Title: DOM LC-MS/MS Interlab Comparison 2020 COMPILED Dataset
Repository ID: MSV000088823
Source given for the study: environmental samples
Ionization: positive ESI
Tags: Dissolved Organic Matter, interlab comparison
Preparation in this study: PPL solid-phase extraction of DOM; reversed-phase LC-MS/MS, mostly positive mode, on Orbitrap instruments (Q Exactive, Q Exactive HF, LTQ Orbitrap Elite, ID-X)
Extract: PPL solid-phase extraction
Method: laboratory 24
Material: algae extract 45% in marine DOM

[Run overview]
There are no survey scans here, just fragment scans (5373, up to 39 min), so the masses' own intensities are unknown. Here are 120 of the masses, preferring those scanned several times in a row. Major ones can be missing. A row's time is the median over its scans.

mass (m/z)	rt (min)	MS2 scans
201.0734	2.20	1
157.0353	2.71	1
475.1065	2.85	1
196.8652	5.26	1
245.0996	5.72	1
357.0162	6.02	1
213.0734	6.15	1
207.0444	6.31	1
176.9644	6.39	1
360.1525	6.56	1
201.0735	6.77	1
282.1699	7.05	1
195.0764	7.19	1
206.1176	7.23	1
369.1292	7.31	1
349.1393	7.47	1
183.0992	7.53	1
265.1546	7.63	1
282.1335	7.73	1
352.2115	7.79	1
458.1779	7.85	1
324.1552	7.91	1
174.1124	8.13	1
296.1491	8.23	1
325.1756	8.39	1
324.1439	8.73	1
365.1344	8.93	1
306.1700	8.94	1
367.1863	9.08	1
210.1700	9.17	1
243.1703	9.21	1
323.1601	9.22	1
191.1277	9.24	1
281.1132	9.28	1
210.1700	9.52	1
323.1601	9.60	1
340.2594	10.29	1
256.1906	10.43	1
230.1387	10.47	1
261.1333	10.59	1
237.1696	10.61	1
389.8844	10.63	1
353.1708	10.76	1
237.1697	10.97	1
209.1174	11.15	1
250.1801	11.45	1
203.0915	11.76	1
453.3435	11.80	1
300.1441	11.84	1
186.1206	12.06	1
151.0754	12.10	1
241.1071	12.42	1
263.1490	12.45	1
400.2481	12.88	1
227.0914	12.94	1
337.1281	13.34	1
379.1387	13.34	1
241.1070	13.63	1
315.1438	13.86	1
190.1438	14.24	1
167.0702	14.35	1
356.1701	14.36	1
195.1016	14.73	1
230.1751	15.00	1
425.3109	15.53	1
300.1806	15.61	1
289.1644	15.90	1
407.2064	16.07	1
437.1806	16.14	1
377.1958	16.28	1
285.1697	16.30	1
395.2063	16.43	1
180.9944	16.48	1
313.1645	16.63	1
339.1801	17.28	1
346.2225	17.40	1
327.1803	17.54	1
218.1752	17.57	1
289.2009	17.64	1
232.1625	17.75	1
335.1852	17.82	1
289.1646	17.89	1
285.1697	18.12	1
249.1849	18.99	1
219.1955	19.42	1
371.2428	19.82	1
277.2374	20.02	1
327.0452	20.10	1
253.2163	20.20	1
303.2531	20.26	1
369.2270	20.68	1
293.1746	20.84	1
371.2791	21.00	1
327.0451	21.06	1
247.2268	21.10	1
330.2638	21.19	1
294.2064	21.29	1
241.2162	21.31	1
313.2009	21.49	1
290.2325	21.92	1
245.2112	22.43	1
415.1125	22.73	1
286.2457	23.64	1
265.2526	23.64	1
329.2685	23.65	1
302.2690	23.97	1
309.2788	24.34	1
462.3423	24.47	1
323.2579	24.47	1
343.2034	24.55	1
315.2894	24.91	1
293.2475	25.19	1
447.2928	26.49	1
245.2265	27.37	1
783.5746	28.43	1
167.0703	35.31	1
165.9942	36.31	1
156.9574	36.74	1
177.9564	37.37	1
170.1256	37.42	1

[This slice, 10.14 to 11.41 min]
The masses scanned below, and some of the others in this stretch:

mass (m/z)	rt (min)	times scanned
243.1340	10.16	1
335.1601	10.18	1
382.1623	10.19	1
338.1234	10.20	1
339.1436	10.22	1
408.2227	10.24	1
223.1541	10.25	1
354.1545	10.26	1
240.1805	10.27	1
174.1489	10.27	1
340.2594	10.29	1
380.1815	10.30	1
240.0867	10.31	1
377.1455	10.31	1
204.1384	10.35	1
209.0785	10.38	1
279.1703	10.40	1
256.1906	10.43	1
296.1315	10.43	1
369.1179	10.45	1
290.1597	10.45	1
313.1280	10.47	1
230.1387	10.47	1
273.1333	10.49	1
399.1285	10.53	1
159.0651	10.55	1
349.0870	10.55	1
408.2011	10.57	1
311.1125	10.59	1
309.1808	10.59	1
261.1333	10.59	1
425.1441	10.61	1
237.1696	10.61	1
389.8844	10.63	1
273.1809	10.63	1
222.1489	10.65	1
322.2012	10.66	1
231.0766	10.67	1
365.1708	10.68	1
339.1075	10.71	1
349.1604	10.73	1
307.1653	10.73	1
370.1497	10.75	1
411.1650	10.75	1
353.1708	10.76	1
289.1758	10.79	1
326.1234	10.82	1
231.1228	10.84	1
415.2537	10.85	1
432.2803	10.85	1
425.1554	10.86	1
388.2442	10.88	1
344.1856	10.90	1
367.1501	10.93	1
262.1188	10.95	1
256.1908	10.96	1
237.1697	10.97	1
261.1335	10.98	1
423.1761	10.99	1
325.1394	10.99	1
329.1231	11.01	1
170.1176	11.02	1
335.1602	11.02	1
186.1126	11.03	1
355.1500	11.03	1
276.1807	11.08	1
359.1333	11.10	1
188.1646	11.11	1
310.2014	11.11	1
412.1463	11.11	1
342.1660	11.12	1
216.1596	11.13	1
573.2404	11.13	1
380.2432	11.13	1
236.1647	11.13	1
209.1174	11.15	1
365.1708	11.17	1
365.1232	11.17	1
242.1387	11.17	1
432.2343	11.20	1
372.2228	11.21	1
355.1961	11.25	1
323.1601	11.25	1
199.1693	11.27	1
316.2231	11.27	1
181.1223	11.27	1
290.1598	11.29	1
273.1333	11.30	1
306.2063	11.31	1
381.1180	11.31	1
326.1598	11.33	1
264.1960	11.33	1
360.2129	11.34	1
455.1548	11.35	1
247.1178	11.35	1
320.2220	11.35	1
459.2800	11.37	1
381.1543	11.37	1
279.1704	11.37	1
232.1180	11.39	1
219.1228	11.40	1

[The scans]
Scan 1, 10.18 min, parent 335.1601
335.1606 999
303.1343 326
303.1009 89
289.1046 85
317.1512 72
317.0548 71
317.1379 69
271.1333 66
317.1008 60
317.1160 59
Ion formula probably C17H23N2O5+. This spectrum alone may not be enough to confirm it.
Peaks:
303.1343 = C16H19N2O4+ (loss of CH4O)
335.1606 = C17H23N2O5+ precursor

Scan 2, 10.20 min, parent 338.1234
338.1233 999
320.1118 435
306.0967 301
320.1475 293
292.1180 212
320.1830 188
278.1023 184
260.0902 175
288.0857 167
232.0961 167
The ion is C16H20NO7+.

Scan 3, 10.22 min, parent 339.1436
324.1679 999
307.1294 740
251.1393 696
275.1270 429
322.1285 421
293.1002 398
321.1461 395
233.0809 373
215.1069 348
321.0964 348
Ion formula probably C17H23O7+.

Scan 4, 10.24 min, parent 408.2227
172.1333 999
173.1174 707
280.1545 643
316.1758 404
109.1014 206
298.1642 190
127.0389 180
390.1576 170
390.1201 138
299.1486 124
Ion formula probably C18H34NO9+.
Peaks:
109.1014 = C8H13+
127.0389 = C6H7O3+
172.1333 = C9H18NO2+
173.1174 = C9H17O3+
280.1545 = C15H22NO4+
298.1642 = C15H24NO5+
299.1486 = C15H23O6+
316.1758 = C15H26NO6+ (loss of C3H8O3)

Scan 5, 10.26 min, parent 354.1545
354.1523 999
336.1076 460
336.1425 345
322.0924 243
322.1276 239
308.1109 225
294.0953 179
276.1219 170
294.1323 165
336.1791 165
Losses from the precursor: CH4O to 322.1276.

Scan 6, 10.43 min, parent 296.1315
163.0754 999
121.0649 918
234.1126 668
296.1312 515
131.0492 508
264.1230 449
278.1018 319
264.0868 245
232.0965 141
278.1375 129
Candidate ion formulas, none certain: C15H22NO3S+ 0.60. Top candidate: [M+H]+ of C15H21NO3S. Under C15H22NO3S+: peaks explained: 234.1126 C13H16NO3+, 232.0965 C13H14NO3+, 163.0754 C10H11O2+, 131.0492 C9H7O+, 121.0649 C8H9O+.

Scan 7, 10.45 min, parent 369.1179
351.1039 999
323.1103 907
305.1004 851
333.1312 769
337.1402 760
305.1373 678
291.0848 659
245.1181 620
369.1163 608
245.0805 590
C17H21O9+; most likely C17H20O9 as [M+H]+. No structure assigned.
Peaks:
245.0805 = C14H13O4+ (loss of C3H8O5)
245.1181 = C15H17O3+ (loss of C2H4O6)
369.1163 = C17H21O9+ precursor

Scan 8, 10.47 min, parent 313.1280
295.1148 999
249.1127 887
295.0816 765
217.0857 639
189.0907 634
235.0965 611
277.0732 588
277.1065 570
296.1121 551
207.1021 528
C15H21O7+; most likely C15H20O7 as [M+H]+. No structure assigned.
Peaks:
189.0907 = C12H13O2+ (loss of C3H8O5)
207.1021 = C12H15O3+ (loss of C3H6O4)
217.0857 = C13H13O3+
235.0965 = C13H15O4+ (loss of C2H6O3)
249.1127 = C14H17O4+ (loss of CH2O2 + H2O)
277.1065 = C15H17O5+ (loss of 2 H2O)

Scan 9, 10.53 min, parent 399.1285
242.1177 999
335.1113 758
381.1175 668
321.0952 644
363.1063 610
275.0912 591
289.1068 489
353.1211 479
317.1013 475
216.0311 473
C18H23O10+; most likely C18H22O10 as [M+H]+. No structure assigned.
Peaks:
275.0912 = C15H15O5+ (loss of C3H8O5)
289.1068 = C16H17O5+ (loss of C2H6O5)
317.1013 = C17H17O6+
381.1175 = C18H21O9+ (loss of H2O)

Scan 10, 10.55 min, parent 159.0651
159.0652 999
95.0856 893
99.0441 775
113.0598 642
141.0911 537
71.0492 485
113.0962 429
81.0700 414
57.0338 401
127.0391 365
The ion is C7H11O4+.
Peaks:
57.0338 = C3H5O+ (loss of C4H6O3)
71.0492 = C4H7O+ (loss of C3H4O3)
81.0700 = C6H9+ (loss of CH2O4)
99.0441 = C5H7O2+ (loss of C2H4O2)
113.0598 = C6H9O2+ (loss of CH2O2)
127.0391 = C6H7O3+ (loss of CH4O)
159.0652 = C7H11O4+ precursor

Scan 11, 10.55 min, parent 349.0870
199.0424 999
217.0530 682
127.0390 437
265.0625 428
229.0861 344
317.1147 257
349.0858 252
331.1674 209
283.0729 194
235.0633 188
Probably not a sample metabolite as such: calcium adduct ion, CaC12H23NO6S+.

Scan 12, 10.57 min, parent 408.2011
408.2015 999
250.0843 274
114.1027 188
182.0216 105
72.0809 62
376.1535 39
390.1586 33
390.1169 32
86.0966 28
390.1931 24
Fragments with one fitting formula: 114.1027 C5H12N3+, 86.0966 C5H12N+, 72.0809 C4H10N+.

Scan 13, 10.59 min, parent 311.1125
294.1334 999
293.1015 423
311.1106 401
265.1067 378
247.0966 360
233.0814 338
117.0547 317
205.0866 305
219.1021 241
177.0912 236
Losses from the precursor: H2O to 293.1015, CH2O2 to 265.1067, CH2O2 + H2O to 247.0966. Fragments with one fitting formula: 117.0547 C5H9O3+.

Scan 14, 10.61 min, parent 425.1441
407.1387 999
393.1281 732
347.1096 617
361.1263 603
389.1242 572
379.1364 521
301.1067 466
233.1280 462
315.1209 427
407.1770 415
C20H25O10+; most likely C20H24O10 as [M+H]+. No structure assigned.

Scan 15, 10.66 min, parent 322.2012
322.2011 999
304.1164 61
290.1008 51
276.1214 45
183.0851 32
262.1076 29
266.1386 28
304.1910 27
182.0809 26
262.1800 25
Ion formula probably C18H28NO4+.

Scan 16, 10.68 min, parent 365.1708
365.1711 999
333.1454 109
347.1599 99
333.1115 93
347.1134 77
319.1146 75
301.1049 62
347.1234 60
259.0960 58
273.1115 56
Ion formula probably C18H25N2O6+. This ion alone may not settle the call.
Peaks:
259.0960 = C15H15O4+ (loss of C3H10N2O2)
273.1115 = C16H17O4+ (loss of C2H8N2O2)
333.1454 = C17H21N2O5+ (loss of CH4O)
347.1599 = C18H23N2O5+ (loss of H2O)
365.1711 = C18H25N2O6+ precursor

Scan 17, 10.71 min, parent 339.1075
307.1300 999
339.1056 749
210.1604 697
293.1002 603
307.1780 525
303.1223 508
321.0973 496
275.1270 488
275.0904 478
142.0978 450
The ion is C16H19O8+. Possibly formed in the source.

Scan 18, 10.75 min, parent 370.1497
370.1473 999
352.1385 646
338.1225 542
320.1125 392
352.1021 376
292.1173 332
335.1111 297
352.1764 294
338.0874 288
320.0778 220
Losses from the precursor: H2O to 352.1385.

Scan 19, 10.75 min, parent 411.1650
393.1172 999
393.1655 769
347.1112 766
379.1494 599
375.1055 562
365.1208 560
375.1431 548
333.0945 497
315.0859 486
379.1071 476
Ion formula probably C20H27O9+. This spectrum alone may not be enough to confirm it.
Peaks:
315.0859 = C17H15O6+
375.1431 = C20H23O7+ (loss of 2 H2O)

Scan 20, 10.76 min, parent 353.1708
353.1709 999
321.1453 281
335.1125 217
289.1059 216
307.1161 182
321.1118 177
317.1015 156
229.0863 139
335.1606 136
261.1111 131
Losses from the precursor: H2O to 335.1606, CH4O to 321.1453.

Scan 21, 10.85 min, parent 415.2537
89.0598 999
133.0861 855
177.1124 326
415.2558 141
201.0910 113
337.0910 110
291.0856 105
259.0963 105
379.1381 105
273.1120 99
[M+H]+ of C18H38O10, probably Nonaethylene glycol, OCCOCCOCCOCCOCCOCCOCCOCCOCCO.
Structure candidates for C18H38O10 [M+H]+, most likely first:
Nonaethylene glycol, OCCOCCOCCOCCOCCOCCOCCOCCOCCO, p=80%
something else, p=20%
Peaks:
89.0598 = C4H9O2+ (piece *CCOCCO)
133.0861 = C6H13O3+ (piece *CCOCCOCCO)
177.1124 = C8H17O4+ (piece *CCOCCOCCOCCO)
201.0910 = C13H13O2+
415.2558 = C18H39O10+ precursor

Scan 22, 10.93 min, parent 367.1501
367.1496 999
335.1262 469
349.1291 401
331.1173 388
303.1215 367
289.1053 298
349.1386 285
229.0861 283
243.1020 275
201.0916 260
Ion formula probably C17H23N2O7+. This ion alone may not settle the call.

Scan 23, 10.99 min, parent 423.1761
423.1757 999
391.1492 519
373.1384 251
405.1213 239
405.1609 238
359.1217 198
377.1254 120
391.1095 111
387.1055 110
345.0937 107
Losses from the precursor: CH4O to 391.1492.

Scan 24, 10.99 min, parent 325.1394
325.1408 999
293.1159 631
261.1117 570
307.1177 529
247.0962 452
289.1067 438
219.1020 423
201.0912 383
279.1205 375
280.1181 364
Ion formula probably C15H21N2O6+.
Peaks:
201.0912 = C13H13O2+ (loss of C2H8N2O4)
219.1020 = C13H15O3+ (loss of C2H6N2O3)
247.0962 = C14H15O4+ (loss of CH6N2O2)
280.1181 = C14H18NO5+ (loss of CH3NO)
325.1408 = C15H21N2O6+ precursor

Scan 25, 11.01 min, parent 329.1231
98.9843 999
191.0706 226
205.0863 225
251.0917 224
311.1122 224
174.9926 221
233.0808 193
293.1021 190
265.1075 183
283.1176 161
Losses from the precursor: H2O to 311.1122, 2 H2O to 293.1021, CH2O2 to 283.1176, CH2O2 + H2O to 265.1075.

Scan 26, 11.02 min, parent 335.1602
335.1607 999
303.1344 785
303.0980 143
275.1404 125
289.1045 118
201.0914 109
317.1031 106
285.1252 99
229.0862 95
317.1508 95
Ion formula probably C17H23N2O5+.
Peaks:
201.0914 = C13H13O2+ (loss of C4H10N2O3)
229.0862 = C14H13O3+ (loss of C3H10N2O2)
303.1344 = C16H19N2O4+ (loss of CH4O)
317.1508 = C17H21N2O4+ (loss of H2O)
335.1607 = C17H23N2O5+ precursor

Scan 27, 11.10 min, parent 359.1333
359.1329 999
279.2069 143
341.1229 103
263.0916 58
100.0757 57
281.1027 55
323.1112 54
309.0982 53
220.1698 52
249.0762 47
Losses from the precursor: H2O to 341.1229, 2 H2O to 323.1112. Fragments with one fitting formula: 100.0757 C5H10NO+.

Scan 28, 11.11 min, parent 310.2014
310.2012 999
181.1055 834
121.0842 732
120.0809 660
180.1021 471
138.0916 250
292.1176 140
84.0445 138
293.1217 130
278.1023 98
Fragments with one fitting formula: 138.0916 C8H12NO+, 120.0809 C8H10N+, 84.0445 C4H6NO+. Often a marker: 120.0809 (phenylalanine immonium), 84.0445 (glutamate or glutamine fragment); isomers are possible.

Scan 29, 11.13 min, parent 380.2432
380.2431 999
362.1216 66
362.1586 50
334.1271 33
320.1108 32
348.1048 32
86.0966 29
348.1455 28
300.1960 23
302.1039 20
Fragments with one fitting formula: 86.0966 C5H12N+. Often a marker: 86.0966 (leucine or isoleucine immonium); isomers are possible.

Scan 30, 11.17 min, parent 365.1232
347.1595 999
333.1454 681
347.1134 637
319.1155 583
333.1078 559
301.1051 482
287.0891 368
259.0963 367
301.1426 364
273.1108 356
C18H21O8+; most likely C18H20O8 as [M+H]+. No structure assigned.
Peaks:
259.0963 = C15H15O4+ (loss of C3H6O4)
347.1134 = C18H19O7+ (loss of H2O)

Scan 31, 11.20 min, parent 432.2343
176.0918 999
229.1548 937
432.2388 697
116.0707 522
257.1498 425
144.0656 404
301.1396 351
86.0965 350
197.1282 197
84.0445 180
Losses from the precursor: C8H13NO5 to 229.1548. Candidate ion formulas, none certain: C19H34N3O8+ 0.60. Top candidate: [M+H]+ of C19H33N3O8. Under C19H34N3O8+: assigned ions: 301.1396 C13H21N2O6+, 257.1498 C12H21N2O4+, 229.1548 C11H21N2O3+, 197.1282 C10H17N2O2+, 176.0918 C7H14NO4+, 144.0656 C6H10NO3+, 116.0707 C5H10NO2+, 86.0965 C5H12N+, 84.0445 C4H6NO+.

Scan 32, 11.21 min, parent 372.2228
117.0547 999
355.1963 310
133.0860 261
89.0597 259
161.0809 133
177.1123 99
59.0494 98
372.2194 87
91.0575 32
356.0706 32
[M+NH4]+ of C15H30O9, probably COC(=O)COCCOCCOCCOCCOCCOCCO. Likely class: Carboxylic acids and derivatives.
Structure candidates for C15H30O9 [M+NH4]+, most likely first:
COC(=O)COCCOCCOCCOCCOCCOCCO, p=72%
O=C(O)CCOCCOCCOCCOCCOCCOCCO, p=5%
something else, p=23%
Peaks:
59.0494 = C3H7O+
89.0597 = C4H9O2+ (piece *CCOCCO)
117.0547 = C5H9O3+
133.0860 = C6H13O3+ (piece *CCOCCOCCO)
161.0809 = C7H13O4+
177.1123 = C8H17O4+ (piece *CCOCCOCCOCCO)
355.1963 = C15H31O9+ (loss of NH3)
372.2194 = C15H34NO9+ precursor

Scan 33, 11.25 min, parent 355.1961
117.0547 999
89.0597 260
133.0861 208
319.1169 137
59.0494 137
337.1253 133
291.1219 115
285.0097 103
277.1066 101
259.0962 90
Elutes with scan 32, and the two masses fit one molecule, C15H30O9, as [M+NH4]+ there and [M+H]+ here. [M+H]+ of C15H30O9; a weak lead is COC(=O)COCCOCCOCCOCCOCCOCCO or something close to it.
Structure candidates for C15H30O9 [M+H]+, most likely first:
COC(=O)COCCOCCOCCOCCOCCOCCO, p=27%
something else, p=73%
Peaks:
59.0494 = C3H7O+
89.0597 = C4H9O2+
117.0547 = C5H9O3+
133.0861 = C6H13O3+

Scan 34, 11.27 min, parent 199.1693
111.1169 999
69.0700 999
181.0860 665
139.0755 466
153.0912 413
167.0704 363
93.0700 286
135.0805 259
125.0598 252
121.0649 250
[M+H]+ of C12H22O2; best candidate, uncertain: 5-Dodecanolide, CCCCCCCC1CCCC(=O)O1.
Structure candidates for C12H22O2 [M+H]+, most likely first:
5-Dodecanolide, CCCCCCCC1CCCC(=O)O1, p=56%
7-Hexyloxepan-2-one, CCCCCCC1CCCCC(=O)O1, p=13%
5,5-dibutyloxolan-2-one, CCCCC1(CCCC)CCC(=O)O1, p=5%
something else, p=26%
Peaks:
69.0700 = C5H9+ (loss of C7H14O2)
93.0700 = C7H9+
111.1169 = C8H15+ (loss of C4H8O2)

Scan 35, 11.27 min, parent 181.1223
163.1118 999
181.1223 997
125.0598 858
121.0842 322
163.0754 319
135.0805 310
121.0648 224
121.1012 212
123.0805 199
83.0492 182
C11H17O2+; most likely C11H16O2 as [M+H]+. No structure assigned.
Peaks:
83.0492 = C5H7O+ (loss of C6H10O)
121.0648 = C8H9O+ (loss of C3H8O)
121.1012 = C9H13+ (loss of C2H4O2)
123.0805 = C8H11O+ (loss of C3H6O)
125.0598 = C7H9O2+ (loss of C4H8)
135.0805 = C9H11O+ (loss of C2H6O)
163.1118 = C11H15O+ (loss of H2O)
181.1223 = C11H17O2+ precursor

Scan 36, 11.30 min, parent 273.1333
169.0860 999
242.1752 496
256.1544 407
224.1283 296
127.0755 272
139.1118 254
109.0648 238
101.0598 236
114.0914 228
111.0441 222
C13H21O6+; most likely C13H20O6 as [M+H]+. No structure assigned.
Peaks:
101.0598 = C5H9O2+ (loss of C8H12O4)
109.0648 = C7H9O+ (loss of C6H12O5)
111.0441 = C6H7O2+ (loss of C7H14O4)
127.0755 = C7H11O2+ (loss of C6H10O4)
139.1118 = C9H15O+ (loss of C4H6O5)
169.0860 = C9H13O3+ (loss of C4H8O3)

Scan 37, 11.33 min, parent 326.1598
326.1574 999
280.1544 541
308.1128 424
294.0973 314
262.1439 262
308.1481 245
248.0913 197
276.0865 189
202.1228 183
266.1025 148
Losses from the precursor: CH2O2 to 280.1544, CH2O2 + H2O to 262.1439.

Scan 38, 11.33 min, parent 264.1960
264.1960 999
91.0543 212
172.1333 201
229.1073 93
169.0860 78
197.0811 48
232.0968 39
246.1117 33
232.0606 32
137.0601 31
C16H26NO2+; most likely C16H26NO2 as [M]+. No structure assigned.
Structure candidates for C16H26NO2 [M]+, most likely first:
COC(=O)CCCCC[N+](C)(C)Cc1ccccc1 (in silico), p=7%
C[N+](C)(CCCCCCC(=O)O)Cc1ccccc1 (in silico), p=3%
something else, p=90%
Peaks:
91.0543 = C7H7+ (loss of C9H19NO2)
137.0601 = C8H9O2+ (loss of C8H17N)
172.1333 = C9H18NO2+ (loss of C7H8)
264.1960 = C16H26NO2+ precursor

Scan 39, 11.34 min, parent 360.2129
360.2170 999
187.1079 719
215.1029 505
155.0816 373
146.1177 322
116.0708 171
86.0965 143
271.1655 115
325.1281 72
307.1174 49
Fragments with one fitting formula: 155.0816 C7H11N2O2+, 146.1177 C7H16NO2+, 116.0708 C5H10NO2+, 86.0965 C5H12N+. Often a marker: 86.0965 (leucine or isoleucine immonium); isomers are possible. Candidate ion formulas, none certain: C16H30N3O6+ 0.39.

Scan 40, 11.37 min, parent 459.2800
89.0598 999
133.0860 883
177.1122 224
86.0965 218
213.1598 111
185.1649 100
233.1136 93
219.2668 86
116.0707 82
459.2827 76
Fragments with one fitting formula: 133.0860 C6H13O3+, 116.0707 C5H10NO2+, 89.0598 C4H9O2+, 86.0965 C5H12N+. Often a marker: 133.0860 (polyethylene glycol unit), 89.0598 (polyethylene glycol unit), 86.0965 (leucine or isoleucine immonium); isomers are possible.

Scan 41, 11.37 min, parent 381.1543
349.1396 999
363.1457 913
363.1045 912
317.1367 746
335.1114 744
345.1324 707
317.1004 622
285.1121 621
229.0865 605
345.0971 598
C19H25O8+; most likely C19H24O8 as [M+H]+. No structure assigned.
Peaks:
229.0865 = C14H13O3+ (loss of C5H12O5)
285.1121 = C17H17O4+

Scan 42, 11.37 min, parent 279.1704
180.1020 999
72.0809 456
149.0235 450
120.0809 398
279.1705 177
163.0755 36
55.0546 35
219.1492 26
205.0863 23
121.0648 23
[M+H]+ of C15H22N2O3; a weak lead is COC(=O)C(Cc1ccccc1)NC(=O)C(N)C(C)C or something close to it. Likely class: Carboxylic acids and derivatives.
Peaks:
72.0809 = C4H10N+
120.0809 = C8H10N+ (loss of C7H13NO3)
149.0235 = C8H5O3+ (loss of C7H18N2)
180.1020 = C10H14NO2+ (loss of C5H9NO)
279.1705 = C15H23N2O3+ precursor

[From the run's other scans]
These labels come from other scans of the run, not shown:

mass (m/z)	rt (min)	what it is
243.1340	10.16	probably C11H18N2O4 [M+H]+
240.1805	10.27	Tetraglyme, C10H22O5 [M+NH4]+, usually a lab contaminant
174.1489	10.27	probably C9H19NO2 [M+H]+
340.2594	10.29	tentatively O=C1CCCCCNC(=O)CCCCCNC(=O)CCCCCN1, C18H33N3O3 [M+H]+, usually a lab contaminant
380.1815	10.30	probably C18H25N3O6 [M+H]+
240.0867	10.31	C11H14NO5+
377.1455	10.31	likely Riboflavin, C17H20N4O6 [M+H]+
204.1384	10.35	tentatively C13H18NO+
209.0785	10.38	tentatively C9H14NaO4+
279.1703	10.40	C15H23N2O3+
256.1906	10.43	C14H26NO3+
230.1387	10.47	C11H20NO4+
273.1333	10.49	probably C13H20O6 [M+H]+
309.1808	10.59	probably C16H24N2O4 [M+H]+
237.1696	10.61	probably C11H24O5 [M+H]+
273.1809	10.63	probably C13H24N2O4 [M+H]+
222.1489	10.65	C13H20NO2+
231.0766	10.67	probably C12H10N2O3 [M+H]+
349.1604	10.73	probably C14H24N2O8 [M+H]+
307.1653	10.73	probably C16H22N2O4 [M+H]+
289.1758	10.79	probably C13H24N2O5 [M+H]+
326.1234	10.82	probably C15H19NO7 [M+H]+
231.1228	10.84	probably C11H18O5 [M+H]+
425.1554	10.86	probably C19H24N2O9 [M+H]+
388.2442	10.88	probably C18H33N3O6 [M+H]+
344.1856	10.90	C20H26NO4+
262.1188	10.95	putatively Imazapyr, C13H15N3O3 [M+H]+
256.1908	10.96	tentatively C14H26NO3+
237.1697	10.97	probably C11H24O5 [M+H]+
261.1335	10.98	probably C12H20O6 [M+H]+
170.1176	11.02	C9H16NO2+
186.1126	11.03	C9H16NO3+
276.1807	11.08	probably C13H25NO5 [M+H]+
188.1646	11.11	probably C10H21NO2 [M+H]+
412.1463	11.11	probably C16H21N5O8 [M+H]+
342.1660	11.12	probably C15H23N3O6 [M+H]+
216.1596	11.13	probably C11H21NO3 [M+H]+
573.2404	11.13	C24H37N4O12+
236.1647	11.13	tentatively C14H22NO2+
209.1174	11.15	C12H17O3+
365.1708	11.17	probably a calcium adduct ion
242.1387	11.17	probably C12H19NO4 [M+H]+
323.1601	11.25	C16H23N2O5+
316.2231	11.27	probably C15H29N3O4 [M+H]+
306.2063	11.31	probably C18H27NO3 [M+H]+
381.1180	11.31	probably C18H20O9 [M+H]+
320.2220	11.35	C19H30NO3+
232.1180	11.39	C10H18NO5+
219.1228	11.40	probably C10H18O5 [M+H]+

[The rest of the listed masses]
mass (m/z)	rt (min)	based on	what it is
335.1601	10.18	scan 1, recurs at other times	tentatively C17H23N2O5+ (perhaps background, or a peak's tail)
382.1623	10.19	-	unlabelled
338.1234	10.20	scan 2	probably C16H20NO7+
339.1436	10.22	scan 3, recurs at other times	tentatively C17H23O7+ (perhaps background, or a peak's tail)
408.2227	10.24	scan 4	tentatively C18H34NO9+
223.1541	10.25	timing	probably [M+H]+ of the molecule that gives 240.1805 (Tetraglyme), usually a lab contaminant
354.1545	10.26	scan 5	unlabelled
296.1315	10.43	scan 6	unlabelled
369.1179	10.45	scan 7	probably C17H20O9 [M+H]+
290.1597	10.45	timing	probably [M+NH4]+ of the molecule that gives 273.1333 (C13H20O6)
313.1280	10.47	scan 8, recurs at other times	probably C15H20O7 [M+H]+ (perhaps background, or a peak's tail)
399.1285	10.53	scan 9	probably C18H22O10 [M+H]+
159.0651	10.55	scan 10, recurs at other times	C7H11O4+ (perhaps background, or a peak's tail)
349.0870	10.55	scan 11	probably a calcium adduct ion
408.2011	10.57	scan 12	unlabelled
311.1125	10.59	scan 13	unlabelled
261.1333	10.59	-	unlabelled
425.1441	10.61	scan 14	probably C20H24O10 [M+H]+
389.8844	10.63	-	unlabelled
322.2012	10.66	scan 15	tentatively C18H28NO4+
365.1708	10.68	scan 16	tentatively C18H25N2O6+
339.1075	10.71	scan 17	probably C16H19O8+
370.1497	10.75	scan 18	unlabelled
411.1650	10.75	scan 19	tentatively C20H27O9+
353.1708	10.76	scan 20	unlabelled
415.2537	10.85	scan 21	likely Nonaethylene glycol, C18H38O10 [M+H]+, usually a lab contaminant
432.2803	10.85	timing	probably [M+NH4]+ of the molecule that gives 415.2537 (likely Nonaethylene glycol), usually a lab contaminant
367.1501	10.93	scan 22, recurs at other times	tentatively C17H23N2O7+ (perhaps background, or a peak's tail)
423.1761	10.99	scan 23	unlabelled
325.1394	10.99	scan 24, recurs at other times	tentatively C15H21N2O6+ (perhaps background, or a peak's tail)
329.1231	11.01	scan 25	unlabelled
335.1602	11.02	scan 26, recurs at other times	tentatively C17H23N2O5+ (perhaps background, or a peak's tail)
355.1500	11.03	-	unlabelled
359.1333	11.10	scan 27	unlabelled
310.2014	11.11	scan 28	unlabelled
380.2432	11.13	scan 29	unlabelled
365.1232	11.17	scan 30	probably C18H20O8 [M+H]+
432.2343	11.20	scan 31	unlabelled
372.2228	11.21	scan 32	likely COC(=O)COCCOCCOCCOCCOCCOCCO, C15H30O9 [M+NH4]+, usually a lab contaminant
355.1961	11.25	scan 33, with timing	probably [M+H]+ of the molecule that gives 372.2228 (likely COC(=O)COCCOCCOCCOCCOCCOCCO), usually a lab contaminant
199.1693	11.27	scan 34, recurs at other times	tentatively 5-Dodecanolide, C12H22O2 [M+H]+ (perhaps background, or a peak's tail)
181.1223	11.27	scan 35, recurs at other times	probably C11H16O2 [M+H]+ (perhaps background, or a peak's tail)
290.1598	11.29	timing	probably [M+NH4]+ of the molecule that gives 273.1333 (C13H20O6)
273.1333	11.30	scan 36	probably C13H20O6 [M+H]+
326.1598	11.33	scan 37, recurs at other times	unlabelled (perhaps background, or a peak's tail)
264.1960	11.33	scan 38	probably C16H26NO2 [M]+
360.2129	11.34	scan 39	unlabelled
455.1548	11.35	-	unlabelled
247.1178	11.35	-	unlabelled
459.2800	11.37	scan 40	unlabelled
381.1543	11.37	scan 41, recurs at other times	probably C19H24O8 [M+H]+ (perhaps background, or a peak's tail)
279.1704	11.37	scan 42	tentatively COC(=O)C(Cc1ccccc1)NC(=O)C(N)C(C)C or an isomer, C15H22N2O3 [M+H]+

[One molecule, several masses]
- At 10.27 min, 2 masses probably come from one molecule, Tetraglyme (C10H22O5), usually a lab contaminant: 240.1805 [M+NH4]+ and 223.1541 [M+H]+.
- At 10.49 min, 2 masses probably come from one molecule, C13H20O6: 273.1333 [M+H]+ and 290.1597 [M+NH4]+.
- At 10.85 min, 2 masses probably come from one molecule, likely Nonaethylene glycol (C18H38O10), usually a lab contaminant: 415.2537 [M+H]+ and 432.2803 [M+NH4]+.
- At 11.21 min, 2 masses probably come from one molecule, likely COC(=O)COCCOCCOCCOCCOCCOCCO (C15H30O9), usually a lab contaminant: 372.2228 [M+NH4]+ and 355.1961 [M+H]+.
- At 11.30 min, 2 masses probably come from one molecule, C13H20O6: 273.1333 [M+H]+ and 290.1598 [M+NH4]+.